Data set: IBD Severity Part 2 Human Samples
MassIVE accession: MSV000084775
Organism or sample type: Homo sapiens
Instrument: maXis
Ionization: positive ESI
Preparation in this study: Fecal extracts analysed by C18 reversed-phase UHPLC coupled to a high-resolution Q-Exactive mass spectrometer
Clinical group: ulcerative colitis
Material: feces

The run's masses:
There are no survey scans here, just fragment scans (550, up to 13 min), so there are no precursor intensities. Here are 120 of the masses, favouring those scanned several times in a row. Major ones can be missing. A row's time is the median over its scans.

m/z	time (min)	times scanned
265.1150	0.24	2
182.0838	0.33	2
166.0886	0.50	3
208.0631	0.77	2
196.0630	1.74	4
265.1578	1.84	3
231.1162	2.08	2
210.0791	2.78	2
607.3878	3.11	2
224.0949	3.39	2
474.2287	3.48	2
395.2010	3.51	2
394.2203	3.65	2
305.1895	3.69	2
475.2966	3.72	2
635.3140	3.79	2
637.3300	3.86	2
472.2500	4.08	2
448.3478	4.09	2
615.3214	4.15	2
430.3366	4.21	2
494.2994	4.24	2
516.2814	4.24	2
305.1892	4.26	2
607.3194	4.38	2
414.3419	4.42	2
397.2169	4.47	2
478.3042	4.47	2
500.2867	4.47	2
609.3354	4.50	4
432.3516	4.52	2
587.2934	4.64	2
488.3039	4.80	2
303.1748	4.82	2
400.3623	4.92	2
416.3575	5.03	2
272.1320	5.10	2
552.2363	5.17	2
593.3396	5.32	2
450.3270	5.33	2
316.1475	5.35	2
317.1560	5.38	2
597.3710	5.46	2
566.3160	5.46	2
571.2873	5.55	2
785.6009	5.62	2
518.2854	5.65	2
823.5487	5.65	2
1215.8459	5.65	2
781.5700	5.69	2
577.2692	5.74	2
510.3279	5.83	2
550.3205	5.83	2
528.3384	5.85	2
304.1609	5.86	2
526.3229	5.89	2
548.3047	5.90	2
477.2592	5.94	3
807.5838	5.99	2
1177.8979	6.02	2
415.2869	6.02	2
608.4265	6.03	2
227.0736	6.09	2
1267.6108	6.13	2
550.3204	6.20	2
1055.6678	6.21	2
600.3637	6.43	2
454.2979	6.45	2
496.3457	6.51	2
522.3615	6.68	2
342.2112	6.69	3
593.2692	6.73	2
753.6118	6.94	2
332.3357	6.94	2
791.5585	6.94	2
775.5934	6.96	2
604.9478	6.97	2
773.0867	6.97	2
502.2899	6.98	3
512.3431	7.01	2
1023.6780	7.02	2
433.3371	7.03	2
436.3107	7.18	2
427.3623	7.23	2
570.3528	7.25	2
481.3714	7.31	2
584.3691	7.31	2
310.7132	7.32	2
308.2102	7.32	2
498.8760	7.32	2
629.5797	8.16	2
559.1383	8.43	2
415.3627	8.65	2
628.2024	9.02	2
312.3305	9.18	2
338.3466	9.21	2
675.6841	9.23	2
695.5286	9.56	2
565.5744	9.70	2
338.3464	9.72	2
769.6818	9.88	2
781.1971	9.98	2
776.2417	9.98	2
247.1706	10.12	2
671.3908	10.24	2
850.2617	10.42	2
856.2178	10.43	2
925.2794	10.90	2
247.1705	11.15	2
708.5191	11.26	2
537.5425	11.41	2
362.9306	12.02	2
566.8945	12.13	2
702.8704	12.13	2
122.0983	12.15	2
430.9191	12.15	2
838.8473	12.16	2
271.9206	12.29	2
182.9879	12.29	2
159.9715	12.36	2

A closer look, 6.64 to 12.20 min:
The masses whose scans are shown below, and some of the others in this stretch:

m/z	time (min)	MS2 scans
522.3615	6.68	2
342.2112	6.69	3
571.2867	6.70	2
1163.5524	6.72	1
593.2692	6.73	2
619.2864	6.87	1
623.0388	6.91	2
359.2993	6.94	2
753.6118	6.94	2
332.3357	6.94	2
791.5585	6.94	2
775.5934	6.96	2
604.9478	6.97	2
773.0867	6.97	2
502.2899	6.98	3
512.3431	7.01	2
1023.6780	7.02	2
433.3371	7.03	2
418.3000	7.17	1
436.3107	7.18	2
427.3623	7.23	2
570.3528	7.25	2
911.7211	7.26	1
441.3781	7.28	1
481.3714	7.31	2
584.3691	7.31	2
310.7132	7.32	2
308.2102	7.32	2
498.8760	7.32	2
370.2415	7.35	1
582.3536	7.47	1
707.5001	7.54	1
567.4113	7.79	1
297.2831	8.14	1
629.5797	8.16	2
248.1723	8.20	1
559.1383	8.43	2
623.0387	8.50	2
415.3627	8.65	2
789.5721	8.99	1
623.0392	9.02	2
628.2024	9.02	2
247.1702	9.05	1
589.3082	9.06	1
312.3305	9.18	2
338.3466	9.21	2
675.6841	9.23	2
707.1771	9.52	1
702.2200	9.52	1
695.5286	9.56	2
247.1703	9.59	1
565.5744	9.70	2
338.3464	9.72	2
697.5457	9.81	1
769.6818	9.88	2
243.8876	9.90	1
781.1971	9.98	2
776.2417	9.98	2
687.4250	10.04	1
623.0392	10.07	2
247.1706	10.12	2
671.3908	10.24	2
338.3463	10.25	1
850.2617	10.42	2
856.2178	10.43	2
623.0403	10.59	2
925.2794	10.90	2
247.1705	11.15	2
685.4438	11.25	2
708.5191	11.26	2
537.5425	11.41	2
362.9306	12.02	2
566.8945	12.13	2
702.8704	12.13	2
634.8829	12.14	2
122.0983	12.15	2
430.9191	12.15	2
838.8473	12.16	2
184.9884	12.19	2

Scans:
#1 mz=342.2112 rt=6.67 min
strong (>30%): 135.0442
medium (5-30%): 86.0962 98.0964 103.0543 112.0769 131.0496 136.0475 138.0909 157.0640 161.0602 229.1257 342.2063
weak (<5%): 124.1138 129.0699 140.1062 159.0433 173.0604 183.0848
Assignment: The ion is C21H28NO3+. Confidence 0.96. Class: Benzodioxoles. A better scan would help confirm this.
Peaks: 342.2063 = precursor; 161.0602 = C10H9O2+; 157.0640 = C11H9O+; 138.0909 = C8H12NO+; 135.0442 = C8H7O2+; 131.0496 = C9H7O+; 112.0769 = C6H10NO+; 103.0543 = C8H7+; 98.0964 = C6H12N+; 86.0962 = C5H12N+

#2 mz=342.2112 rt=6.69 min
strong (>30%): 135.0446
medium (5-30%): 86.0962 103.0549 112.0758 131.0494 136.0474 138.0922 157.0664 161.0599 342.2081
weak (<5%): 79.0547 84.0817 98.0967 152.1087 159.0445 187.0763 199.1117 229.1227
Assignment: The ion is C21H28NO3+. Confidence 0.97. Class: Benzodioxoles. A better scan would help confirm this.
Peaks: 342.2081 = precursor; 199.1117 = C14H15O+; 161.0599 = C10H9O2+; 138.0922 = C8H12NO+; 135.0446 = C8H7O2+; 131.0494 = C9H7O+; 112.0758 = C6H10NO+; 103.0549 = C8H7+; 86.0962 = C5H12N+

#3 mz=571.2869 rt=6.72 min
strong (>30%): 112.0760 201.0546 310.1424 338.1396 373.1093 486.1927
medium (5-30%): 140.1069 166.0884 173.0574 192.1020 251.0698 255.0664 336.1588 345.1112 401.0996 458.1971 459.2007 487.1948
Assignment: Tentatively O=C(C1C=CC(c2ccc3c(c2)OCO3)C(C=Cc2ccc3c(c2)OCO3)C1C(=O)N1CCCCC1)N1CCCCC1 or a related isomer (C34H38N2O6, [M+H]+). Confidence 0.51. Class: Benzodioxoles.
Peaks: 486.1927 = C29H28NO6+ loss of C5H11N; 459.2007 = C31H27N2O2+; 458.1971 = C28H28NO5+; 401.0996 = C24H17O6+; 373.1093 = C23H17O5+; 345.1112 = C22H17O4+; 336.1588 = C21H22NO3+; 310.1424 = C19H20NO3+; 251.0698 = C16H11O3+; 201.0546 = C12H9O3+; 192.1020 = C11H14NO2+; 173.0574 = C11H9O2+; 140.1069 = C8H14NO+; 112.0760 = C6H10NO+
Chance of each structure for C34H38N2O6 [M+H]+: O=C(C1C=CC(c2ccc3c(c2)OCO3)C(C=Cc2ccc3c(c2)OCO3)C1C(=O)N1CCCCC1)N1CCCCC1 29%; O=C(C1C=CC(c2ccc3c(c2)OCO3)C(C(=O)N2CCCCC2)C1C=Cc1ccc2c(c1)OCO2)N1CCCCC1 13%; Pipercyclobutanamide A(rel), O=C(C=CC1C(C=Cc2ccc3c(c2)OCO3)C(C(=O)N2CCCCC2)C1c1ccc2c(c1)OCO2)N1CCCCC1 5%; O=C(C=CC1C(c2ccc3c(c2)OCO3)C=CC(C(=O)N2CCCCC2)C1c1ccc2c(c1)OCO2)N1CCCCC1 5%; O=C(C1C(C=Cc2ccc3c(c2)OCO3)C(C=Cc2ccc3c(c2)OCO3)C1C(=O)N1CCCCC1)N1CCCCC1 3%; not listed 45%

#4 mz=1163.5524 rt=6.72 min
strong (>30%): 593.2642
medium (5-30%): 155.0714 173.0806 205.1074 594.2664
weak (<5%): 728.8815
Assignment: Comes out with scan 3, and together they fit one molecule, C34H38N2O6, as [M+H]+ there and [2M+Na]+ here. That would make the ion C68H76N4NaO12+.

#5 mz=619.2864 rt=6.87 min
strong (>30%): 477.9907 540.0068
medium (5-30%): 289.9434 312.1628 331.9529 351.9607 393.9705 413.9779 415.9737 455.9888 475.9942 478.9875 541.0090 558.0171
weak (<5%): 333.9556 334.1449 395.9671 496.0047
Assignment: The ion is C36H40N2NaO6+. Another ion of the same compound would help confirm this. Some main peaks are unassigned, so the spectrum may be mixed.

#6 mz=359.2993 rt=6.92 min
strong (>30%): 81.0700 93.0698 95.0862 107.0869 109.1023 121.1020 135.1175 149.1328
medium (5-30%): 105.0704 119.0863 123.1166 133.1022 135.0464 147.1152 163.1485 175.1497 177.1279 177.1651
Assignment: Best ion formula, uncertain: C24H39O2+. A better scan would help confirm this. Confidence 0.86.
Peaks: 177.1279 = C12H17O+; 163.1485 = C12H19+; 149.1328 = C11H17+; 147.1152 = C11H15+; 135.1175 = C10H15+; 133.1022 = C10H13+; 123.1166 = C9H15+; 121.1020 = C9H13+; 119.0863 = C9H11+; 109.1023 = C8H13+; 107.0869 = C8H11+; 105.0704 = C8H9+; 95.0862 = C7H11+; 93.0698 = C7H9+; 81.0700 = C6H9+

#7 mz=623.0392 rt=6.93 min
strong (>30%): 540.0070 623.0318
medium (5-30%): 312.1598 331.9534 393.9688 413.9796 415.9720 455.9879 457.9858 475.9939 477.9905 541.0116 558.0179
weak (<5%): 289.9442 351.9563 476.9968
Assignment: Likely inorganic or metal-containing ion. A better scan would help confirm this. Confidence 0.76.

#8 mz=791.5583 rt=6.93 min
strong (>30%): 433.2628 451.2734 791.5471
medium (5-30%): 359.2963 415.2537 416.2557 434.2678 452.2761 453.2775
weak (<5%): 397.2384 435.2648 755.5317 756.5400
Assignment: Best ion formula, uncertain: C48H80KO6+. Another ion of the same compound would help confirm this. Some main peaks are unassigned, so the spectrum may be mixed.

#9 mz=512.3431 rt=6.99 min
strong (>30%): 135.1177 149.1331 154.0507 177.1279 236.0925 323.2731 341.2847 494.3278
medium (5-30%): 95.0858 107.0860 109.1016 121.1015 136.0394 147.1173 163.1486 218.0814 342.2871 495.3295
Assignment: Best ion formula, uncertain: C31H46NO5+. A better scan would help confirm this. Confidence 0.70.
Peaks: 494.3278 = C31H44NO4+ loss of H2O; 341.2847 = C24H37O+; 323.2731 = C24H35+; 236.0925 = C12H14NO4+; 218.0814 = C12H12NO3+; 177.1279 = C12H17O+; 163.1486 = C12H19+; 154.0507 = C7H8NO3+; 149.1331 = C11H17+; 147.1173 = C11H15+; 136.0394 = C7H6NO2+; 135.1177 = C10H15+; 121.1015 = C9H13+; 109.1016 = C8H13+; 107.0860 = C8H11+; 95.0858 = C7H11+
Chance of each structure for C31H45NO5 [M+H]+: CC(CCC(=O)Nc1ccc(O)c(C(=O)O)c1)C1CCC2C3CCC4CC(O)CCC4(C)C3CCC12C (in silico) 11%; CC(CCC(=O)Nc1ccc(O)c(C(=O)O)c1)C1CCC2C3C(O)CC4CCCCC4(C)C3CCC12C 4%; not listed 85%

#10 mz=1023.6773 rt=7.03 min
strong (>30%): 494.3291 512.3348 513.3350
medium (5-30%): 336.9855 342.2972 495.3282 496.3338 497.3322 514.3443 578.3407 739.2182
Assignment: Best ion formula, uncertain: C62H91N2O10+. Confidence 0.90. Class: Steroids and steroid derivatives.
Peaks: 578.3407 = C35H48NO6+; 342.2972 = C20H40NO3+

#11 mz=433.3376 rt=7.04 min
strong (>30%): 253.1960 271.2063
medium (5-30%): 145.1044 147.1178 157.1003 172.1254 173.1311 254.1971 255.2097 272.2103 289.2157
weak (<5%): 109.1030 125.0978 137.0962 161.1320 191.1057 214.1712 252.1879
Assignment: Tentatively Gitogenin, CC1CCC2(OC1)OC1CC3C4CCC5CC(O)C(O)CC5(C)C4CCC3(C)C1C2C or a related isomer (C27H44O4, [M+H]+). Confidence 0.51.
Peaks: 289.2157 = C19H29O2+; 271.2063 = C19H27O+; 255.2097 = C19H27+; 191.1057 = C12H15O2+; 173.1311 = C13H17+; 161.1320 = C12H17+; 157.1003 = C12H13+; 147.1178 = C11H15+; 137.0962 = C9H13O+
Chance of each structure for C27H44O4 [M+H]+: Gitogenin, CC1CCC2(OC1)OC1CC3C4CCC5CC(O)C(O)CC5(C)C4CCC3(C)C1C2C 39%; Rockogenin, CC1CCC2(OC1)OC1CC3C4CCC5CC(O)CCC5(C)C4CC(O)C3(C)C1C2C 7%; Chlorogenin, CC1CCC2(OC1)OC1CC3C4CC(O)C5CC(O)CCC5(C)C4CCC3(C)C1C2C 5%; 5beta-spirostan-1beta,3alpha-diol, CC1CCC2(OC1)OC1CC3C4CCC5CC(O)CC(O)C5(C)C4CCC3(C)C1C2C 4%; not listed 45%

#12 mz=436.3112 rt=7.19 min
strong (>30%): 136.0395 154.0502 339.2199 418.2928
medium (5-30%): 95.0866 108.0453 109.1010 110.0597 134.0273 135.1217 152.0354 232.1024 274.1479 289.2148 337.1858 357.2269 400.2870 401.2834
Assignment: Likely formula C25H41NO5 ([M+H]+, ion C25H42NO5+). Confidence 0.93. Class: Benzene and substituted derivatives. A better scan would help confirm this.
Peaks: 418.2928 = C25H40NO4+ loss of H2O; 400.2870 = C25H38NO3+ loss of 2 H2O; 289.2148 = C19H29O2+; 154.0502 = C7H8NO3+; 136.0395 = C7H6NO2+; 110.0597 = C6H8NO+; 109.1010 = C8H13+; 108.0453 = C6H6NO+; 95.0866 = C7H11+
Chance of each structure for C25H41NO5 [M+H]+: CCCCCCC(O)CCCCCCCCCCC(=O)Nc1ccc(O)c(C(=O)O)c1 (in silico) 19%; not listed 81%

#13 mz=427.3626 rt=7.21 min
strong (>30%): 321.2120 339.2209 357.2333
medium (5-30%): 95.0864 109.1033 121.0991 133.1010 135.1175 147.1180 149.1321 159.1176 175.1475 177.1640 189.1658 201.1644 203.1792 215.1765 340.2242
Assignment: Best ion formula, uncertain: C29H47O2+. A better scan would help confirm this. Some main peaks are unassigned, so the spectrum may be mixed.

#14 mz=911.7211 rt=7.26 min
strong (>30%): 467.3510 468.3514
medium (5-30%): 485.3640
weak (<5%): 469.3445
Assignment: Best ion formula, uncertain: C58H96NaO6+. Another ion of the same compound would help confirm this. Confidence 0.59.
Peaks: 485.3640 = C31H49O4+

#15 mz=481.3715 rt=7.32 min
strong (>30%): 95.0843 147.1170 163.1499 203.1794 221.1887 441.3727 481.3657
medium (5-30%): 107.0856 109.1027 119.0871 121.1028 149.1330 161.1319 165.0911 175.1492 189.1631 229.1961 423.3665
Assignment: Likely formula C30H50O3 ([M+Na]+, ion C30H50NaO3+). A better scan would help confirm this. Confidence 0.74.
Peaks: 481.3657 = precursor; 229.1961 = C17H25+; 203.1794 = C15H23+; 189.1631 = C14H21+; 175.1492 = C13H19+; 165.0911 = C10H13O2+; 161.1319 = C12H17+; 149.1330 = C11H17+; 147.1170 = C11H15+; 107.0856 = C8H11+

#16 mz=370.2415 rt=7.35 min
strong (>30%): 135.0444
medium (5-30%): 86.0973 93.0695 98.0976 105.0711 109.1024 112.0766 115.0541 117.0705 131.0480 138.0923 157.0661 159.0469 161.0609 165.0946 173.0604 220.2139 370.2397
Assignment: [M+H]+ of C23H31NO3; best candidate, uncertain: O=C(C=CCCCCCCC=Cc1ccc2c(c1)OCO2)N1CCCCC1. Confidence 0.56. Class: Benzodioxoles.
Peaks: 370.2397 = precursor; 173.0604 = C11H9O2+; 138.0923 = C8H12NO+; 135.0444 = C8H7O2+; 131.0480 = C9H7O+; 117.0705 = C9H9+; 115.0541 = C9H7+; 112.0766 = C6H10NO+; 109.1024 = C8H13+; 105.0711 = C8H9+; 98.0976 = C6H12N+; 93.0695 = C7H9+; 86.0973 = C5H12N+
Chance of each structure for C23H31NO3 [M+H]+: O=C(C=CCCCCCCC=Cc1ccc2c(c1)OCO2)N1CCCCC1 56%; not listed 44%

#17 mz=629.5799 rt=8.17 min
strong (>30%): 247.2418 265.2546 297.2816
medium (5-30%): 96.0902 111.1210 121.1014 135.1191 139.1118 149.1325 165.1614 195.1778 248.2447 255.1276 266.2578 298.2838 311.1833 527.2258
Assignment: The ion is C38H77O6+. A better scan would help confirm this.

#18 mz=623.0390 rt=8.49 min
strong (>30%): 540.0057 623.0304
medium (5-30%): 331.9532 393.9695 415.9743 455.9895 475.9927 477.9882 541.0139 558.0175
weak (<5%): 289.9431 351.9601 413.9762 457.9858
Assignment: Likely inorganic or metal-containing ion. A better scan would help confirm this. Confidence 0.75.

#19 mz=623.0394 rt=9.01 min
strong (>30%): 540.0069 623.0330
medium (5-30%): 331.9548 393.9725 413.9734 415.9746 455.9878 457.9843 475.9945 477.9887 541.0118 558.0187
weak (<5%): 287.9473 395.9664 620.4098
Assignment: Likely inorganic or metal-containing ion. A better scan would help confirm this. Confidence 0.74.

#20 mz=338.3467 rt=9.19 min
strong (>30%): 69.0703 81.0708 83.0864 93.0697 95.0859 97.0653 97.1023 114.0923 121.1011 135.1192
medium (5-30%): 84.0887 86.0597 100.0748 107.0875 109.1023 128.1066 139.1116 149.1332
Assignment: Best ion formula, uncertain: C22H44NO+. A better scan would help confirm this. Confidence 0.76.
Peaks: 149.1332 = C11H17+; 139.1116 = C9H15O+; 128.1066 = C7H14NO+; 121.1011 = C9H13+; 114.0923 = C6H12NO+; 109.1023 = C8H13+; 100.0748 = C5H10NO+; 97.1023 = C7H13+; 97.0653 = C6H9O+; 95.0859 = C7H11+; 93.0697 = C7H9+; 86.0597 = C4H8NO+; 83.0864 = C6H11+; 81.0708 = C6H9+; 69.0703 = C5H9+

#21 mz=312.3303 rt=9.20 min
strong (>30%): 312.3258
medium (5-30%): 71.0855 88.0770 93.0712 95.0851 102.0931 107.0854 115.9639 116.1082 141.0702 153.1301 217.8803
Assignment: Best ion formula, uncertain: C20H42NO+. A better scan would help confirm this.

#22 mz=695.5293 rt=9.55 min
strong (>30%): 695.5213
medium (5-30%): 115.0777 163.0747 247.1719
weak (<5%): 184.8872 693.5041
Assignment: Best ion formula, uncertain: C42H72NaO6+. A better scan would help confirm this.

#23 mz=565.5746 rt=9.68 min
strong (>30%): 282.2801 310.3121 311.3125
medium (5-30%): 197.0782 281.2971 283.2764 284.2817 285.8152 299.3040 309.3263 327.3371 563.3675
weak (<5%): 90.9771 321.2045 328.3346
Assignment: [M+H]+ of C36H72N2O2; probably N-[2-(hexadecanoylamino)ethyl]octadecanamide, CCCCCCCCCCCCCCCCCC(=O)NCCNC(=O)CCCCCCCCCCCCCCC or a near isomer. Confidence 0.73. Class: Fatty Acyls.
Peaks: 327.3371 = C20H43N2O+; 310.3121 = C20H40NO+; 309.3263 = C20H41N2+; 299.3040 = C18H39N2O+; 282.2801 = C18H36NO+

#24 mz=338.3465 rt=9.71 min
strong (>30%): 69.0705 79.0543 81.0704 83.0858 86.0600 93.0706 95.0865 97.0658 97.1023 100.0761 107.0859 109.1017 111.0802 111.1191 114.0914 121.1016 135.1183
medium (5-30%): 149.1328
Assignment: Likely formula C22H43NO ([M+H]+, ion C22H44NO+). Confidence 0.92.
Peaks: 149.1328 = C11H17+; 121.1016 = C9H13+; 114.0914 = C6H12NO+; 111.0802 = C7H11O+; 109.1017 = C8H13+; 107.0859 = C8H11+; 100.0761 = C5H10NO+; 97.1023 = C7H13+; 97.0658 = C6H9O+; 95.0865 = C7H11+; 93.0706 = C7H9+; 86.0600 = C4H8NO+; 83.0858 = C6H11+; 81.0704 = C6H9+; 79.0543 = C6H7+; 69.0705 = C5H9+

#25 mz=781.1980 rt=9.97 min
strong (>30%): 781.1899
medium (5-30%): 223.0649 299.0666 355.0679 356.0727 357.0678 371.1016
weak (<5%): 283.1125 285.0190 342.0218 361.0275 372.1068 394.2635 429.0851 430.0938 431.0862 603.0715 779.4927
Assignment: Likely siloxane background ion. A better scan would help confirm this. Confidence 0.93.

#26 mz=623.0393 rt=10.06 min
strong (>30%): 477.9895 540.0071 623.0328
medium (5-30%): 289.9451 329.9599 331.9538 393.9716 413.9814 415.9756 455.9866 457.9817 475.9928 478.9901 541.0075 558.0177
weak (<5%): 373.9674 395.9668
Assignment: Likely inorganic or metal-containing ion. A better scan would help confirm this. Confidence 0.72.

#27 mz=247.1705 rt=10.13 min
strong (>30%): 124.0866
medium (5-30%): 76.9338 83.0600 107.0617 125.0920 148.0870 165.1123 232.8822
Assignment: Best ion formula, uncertain: C12H19N6+. Confidence 0.74.
Peaks: 165.1123 = C8H13N4+ loss of C4H6N2; 148.0870 = C8H10N3+ loss of C4H9N3; 124.0866 = C6H10N3+; 83.0600 = C4H7N2+

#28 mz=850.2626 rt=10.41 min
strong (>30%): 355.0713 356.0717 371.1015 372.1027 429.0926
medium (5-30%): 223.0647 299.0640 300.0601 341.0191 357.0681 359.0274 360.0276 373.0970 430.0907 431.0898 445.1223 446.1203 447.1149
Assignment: Likely siloxane background ion. Confidence 0.95.

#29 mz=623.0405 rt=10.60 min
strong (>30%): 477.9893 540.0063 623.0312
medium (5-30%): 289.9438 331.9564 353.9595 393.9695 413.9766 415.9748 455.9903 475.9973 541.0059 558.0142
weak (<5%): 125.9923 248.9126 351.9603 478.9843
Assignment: Likely inorganic or metal-containing ion. A better scan would help confirm this. Confidence 0.73.

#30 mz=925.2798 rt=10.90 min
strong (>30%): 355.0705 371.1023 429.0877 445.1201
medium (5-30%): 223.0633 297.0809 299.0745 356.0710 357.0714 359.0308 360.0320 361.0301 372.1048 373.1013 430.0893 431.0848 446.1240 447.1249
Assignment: Likely siloxane background ion. Confidence 0.95.

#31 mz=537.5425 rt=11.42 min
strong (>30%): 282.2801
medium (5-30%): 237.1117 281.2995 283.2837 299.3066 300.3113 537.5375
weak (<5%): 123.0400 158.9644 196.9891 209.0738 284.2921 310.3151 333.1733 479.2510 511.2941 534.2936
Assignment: Tentatively N-[2-(hexadecanoylamino)ethyl]hexadecanamide, CCCCCCCCCCCCCCCC(=O)NCCNC(=O)CCCCCCCCCCCCCCC or a related isomer (C34H68N2O2, [M+H]+). Confidence 0.67. Class: Fatty Acyls.
Peaks: 537.5375 = precursor; 299.3066 = C18H39N2O+; 284.2921 = C18H38NO+; 282.2801 = C18H36NO+

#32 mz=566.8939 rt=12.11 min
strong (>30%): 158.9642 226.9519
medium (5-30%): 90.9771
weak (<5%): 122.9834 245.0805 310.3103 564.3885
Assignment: Likely inorganic or metal-containing ion. Confidence 0.80.

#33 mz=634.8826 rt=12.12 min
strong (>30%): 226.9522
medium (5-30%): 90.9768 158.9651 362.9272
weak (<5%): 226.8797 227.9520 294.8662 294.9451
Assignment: Likely inorganic or metal-containing ion. Confidence 0.80.

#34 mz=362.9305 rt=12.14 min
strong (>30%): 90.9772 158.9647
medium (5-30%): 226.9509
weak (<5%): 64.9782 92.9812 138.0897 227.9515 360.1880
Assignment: Reads as salt cluster ion (C2H9O10SNa6+). Confidence 0.97.

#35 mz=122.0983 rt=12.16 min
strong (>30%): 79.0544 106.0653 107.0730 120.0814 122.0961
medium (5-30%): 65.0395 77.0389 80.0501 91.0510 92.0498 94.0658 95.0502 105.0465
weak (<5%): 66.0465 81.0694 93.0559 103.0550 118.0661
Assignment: Likely formula C8H11N ([M+H]+, ion C8H12N+). Confidence 0.88.
Peaks: 122.0961 = precursor; 106.0653 = C7H8N+ loss of CH4; 94.0658 = C6H8N+ loss of C2H4; 92.0498 = C6H6N+ loss of C2H6; 81.0694 = C6H9+ loss of C2H3N; 80.0501 = C5H6N+ loss of C3H6; 79.0544 = C6H7+ loss of C2H5N; 77.0389 = C6H5+ loss of C2H7N; 65.0395 = C5H5+ loss of C3H7N
Chance of each structure for C8H11N [M+H]+: 2,4,6-Trimethylpyridine, Cc1cc(C)nc(C)c1 25%; 2,4-Dimethylaniline, Cc1ccc(N)c(C)c1 7%; N,N-Dimethylaniline, CN(C)c1ccccc1 4%; not listed 64%

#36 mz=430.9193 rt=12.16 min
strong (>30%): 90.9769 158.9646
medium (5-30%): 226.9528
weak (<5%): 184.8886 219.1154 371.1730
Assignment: Reads as salt cluster ion (C6H6O12Na7+). Confidence 0.84.

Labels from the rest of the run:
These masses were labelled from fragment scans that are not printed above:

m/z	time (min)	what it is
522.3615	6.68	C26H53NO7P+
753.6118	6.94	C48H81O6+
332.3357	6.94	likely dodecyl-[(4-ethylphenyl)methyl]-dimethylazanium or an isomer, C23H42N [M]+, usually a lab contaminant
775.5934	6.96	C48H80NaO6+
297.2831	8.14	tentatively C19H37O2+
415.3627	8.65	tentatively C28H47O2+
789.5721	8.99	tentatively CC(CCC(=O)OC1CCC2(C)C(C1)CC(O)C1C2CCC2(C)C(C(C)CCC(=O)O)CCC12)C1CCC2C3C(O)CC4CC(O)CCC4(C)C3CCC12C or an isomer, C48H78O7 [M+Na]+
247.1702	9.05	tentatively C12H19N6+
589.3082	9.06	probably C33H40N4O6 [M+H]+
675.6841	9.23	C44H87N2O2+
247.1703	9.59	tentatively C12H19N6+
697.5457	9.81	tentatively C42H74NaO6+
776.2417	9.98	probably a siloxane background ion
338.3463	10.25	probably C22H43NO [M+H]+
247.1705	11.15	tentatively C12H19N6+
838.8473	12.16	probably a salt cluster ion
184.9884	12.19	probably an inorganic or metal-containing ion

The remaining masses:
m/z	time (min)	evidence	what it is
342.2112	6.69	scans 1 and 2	probably C21H28NO3+
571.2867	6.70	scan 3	tentatively O=C(C1C=CC(c2ccc3c(c2)OCO3)C(C=Cc2ccc3c(c2)OCO3)C1C(=O)N1CCCCC1)N1CCCCC1 or an isomer, C34H38N2O6 [M+H]+
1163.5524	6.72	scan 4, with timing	probably [2M+Na]+ of the molecule that gives 571.2867 (C34H38N2O6)
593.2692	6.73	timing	probably [M+Na]+ of the molecule that gives 571.2867 (C34H38N2O6)
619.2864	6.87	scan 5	probably C36H40N2NaO6+ (the spectrum may be mixed)
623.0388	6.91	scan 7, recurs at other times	probably an inorganic or metal-containing ion (perhaps background, or a peak's tail)
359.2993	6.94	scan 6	tentatively C24H39O2+
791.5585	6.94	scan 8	tentatively C48H80KO6+ (the spectrum may be mixed)
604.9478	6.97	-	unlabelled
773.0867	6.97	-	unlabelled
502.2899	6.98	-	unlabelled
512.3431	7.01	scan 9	tentatively C31H46NO5+
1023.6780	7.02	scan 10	tentatively C62H91N2O10+
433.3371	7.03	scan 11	tentatively Gitogenin or an isomer, C27H44O4 [M+H]+
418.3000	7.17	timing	probably [M+H-H2O]+ of the molecule that gives 436.3107 (C25H41NO5)
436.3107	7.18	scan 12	probably C25H41NO5 [M+H]+
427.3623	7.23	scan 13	tentatively C29H47O2+ (the spectrum may be mixed)
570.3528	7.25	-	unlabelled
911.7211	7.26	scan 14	tentatively C58H96NaO6+
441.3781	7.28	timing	probably [M+H-H2O]+ of the molecule that gives 481.3714 (C30H50O3)
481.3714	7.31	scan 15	probably C30H50O3 [M+Na]+
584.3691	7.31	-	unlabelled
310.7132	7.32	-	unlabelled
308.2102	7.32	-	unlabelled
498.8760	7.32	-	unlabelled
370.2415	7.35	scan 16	tentatively O=C(C=CCCCCCCC=Cc1ccc2c(c1)OCO2)N1CCCCC1, C23H31NO3 [M+H]+
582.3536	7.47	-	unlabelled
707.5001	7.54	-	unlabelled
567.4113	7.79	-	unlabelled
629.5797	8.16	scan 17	probably C38H77O6+
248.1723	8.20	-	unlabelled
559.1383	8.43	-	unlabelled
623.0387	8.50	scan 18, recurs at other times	probably an inorganic or metal-containing ion (perhaps background, or a peak's tail)
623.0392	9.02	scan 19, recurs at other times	probably an inorganic or metal-containing ion (perhaps background, or a peak's tail)
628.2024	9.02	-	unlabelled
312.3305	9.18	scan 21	tentatively C20H42NO+
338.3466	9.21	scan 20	tentatively C22H44NO+
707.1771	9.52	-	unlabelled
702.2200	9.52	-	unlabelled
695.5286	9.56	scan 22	tentatively C42H72NaO6+
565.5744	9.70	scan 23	likely N-[2-(hexadecanoylamino)ethyl]octadecanamide or an isomer, C36H72N2O2 [M+H]+, usually a lab contaminant
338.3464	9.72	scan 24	probably C22H43NO [M+H]+
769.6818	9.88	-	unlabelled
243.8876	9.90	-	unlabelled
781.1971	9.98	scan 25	probably a siloxane background ion
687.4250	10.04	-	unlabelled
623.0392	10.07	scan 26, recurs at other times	probably an inorganic or metal-containing ion (perhaps background, or a peak's tail)
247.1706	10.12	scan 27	tentatively C12H19N6+
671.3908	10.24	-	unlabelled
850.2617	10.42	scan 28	probably a siloxane background ion
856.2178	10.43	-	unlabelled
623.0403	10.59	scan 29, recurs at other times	probably an inorganic or metal-containing ion (perhaps background, or a peak's tail)
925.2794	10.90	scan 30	probably a siloxane background ion
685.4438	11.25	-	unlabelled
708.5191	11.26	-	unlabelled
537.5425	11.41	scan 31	tentatively N-[2-(hexadecanoylamino)ethyl]hexadecanamide or an isomer, C34H68N2O2 [M+H]+, usually a lab contaminant
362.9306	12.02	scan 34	probably a salt cluster ion
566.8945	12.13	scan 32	probably an inorganic or metal-containing ion
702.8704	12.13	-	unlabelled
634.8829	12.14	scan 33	probably an inorganic or metal-containing ion
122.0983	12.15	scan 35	probably C8H11N [M+H]+
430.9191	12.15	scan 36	probably a salt cluster ion

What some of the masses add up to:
- At 6.70 min, 3 masses probably come from one molecule, tentatively O=C(C1C=CC(c2ccc3c(c2)OCO3)C(C=Cc2ccc3c(c2)OCO3)C1C(=O)N1CCCCC1)N1CCCCC1 or an isomer (C34H38N2O6): 571.2867 [M+H]+, 593.2692 [M+Na]+ and 1163.5524 [2M+Na]+.
- At 7.18 min, 2 masses probably come from one molecule, C25H41NO5: 436.3107 [M+H]+ and 418.3000 [M+H-H2O]+.
- At 7.31 min, 2 masses probably come from one molecule, C30H50O3: 481.3714 [M+Na]+ and 441.3781 [M+H-H2O]+.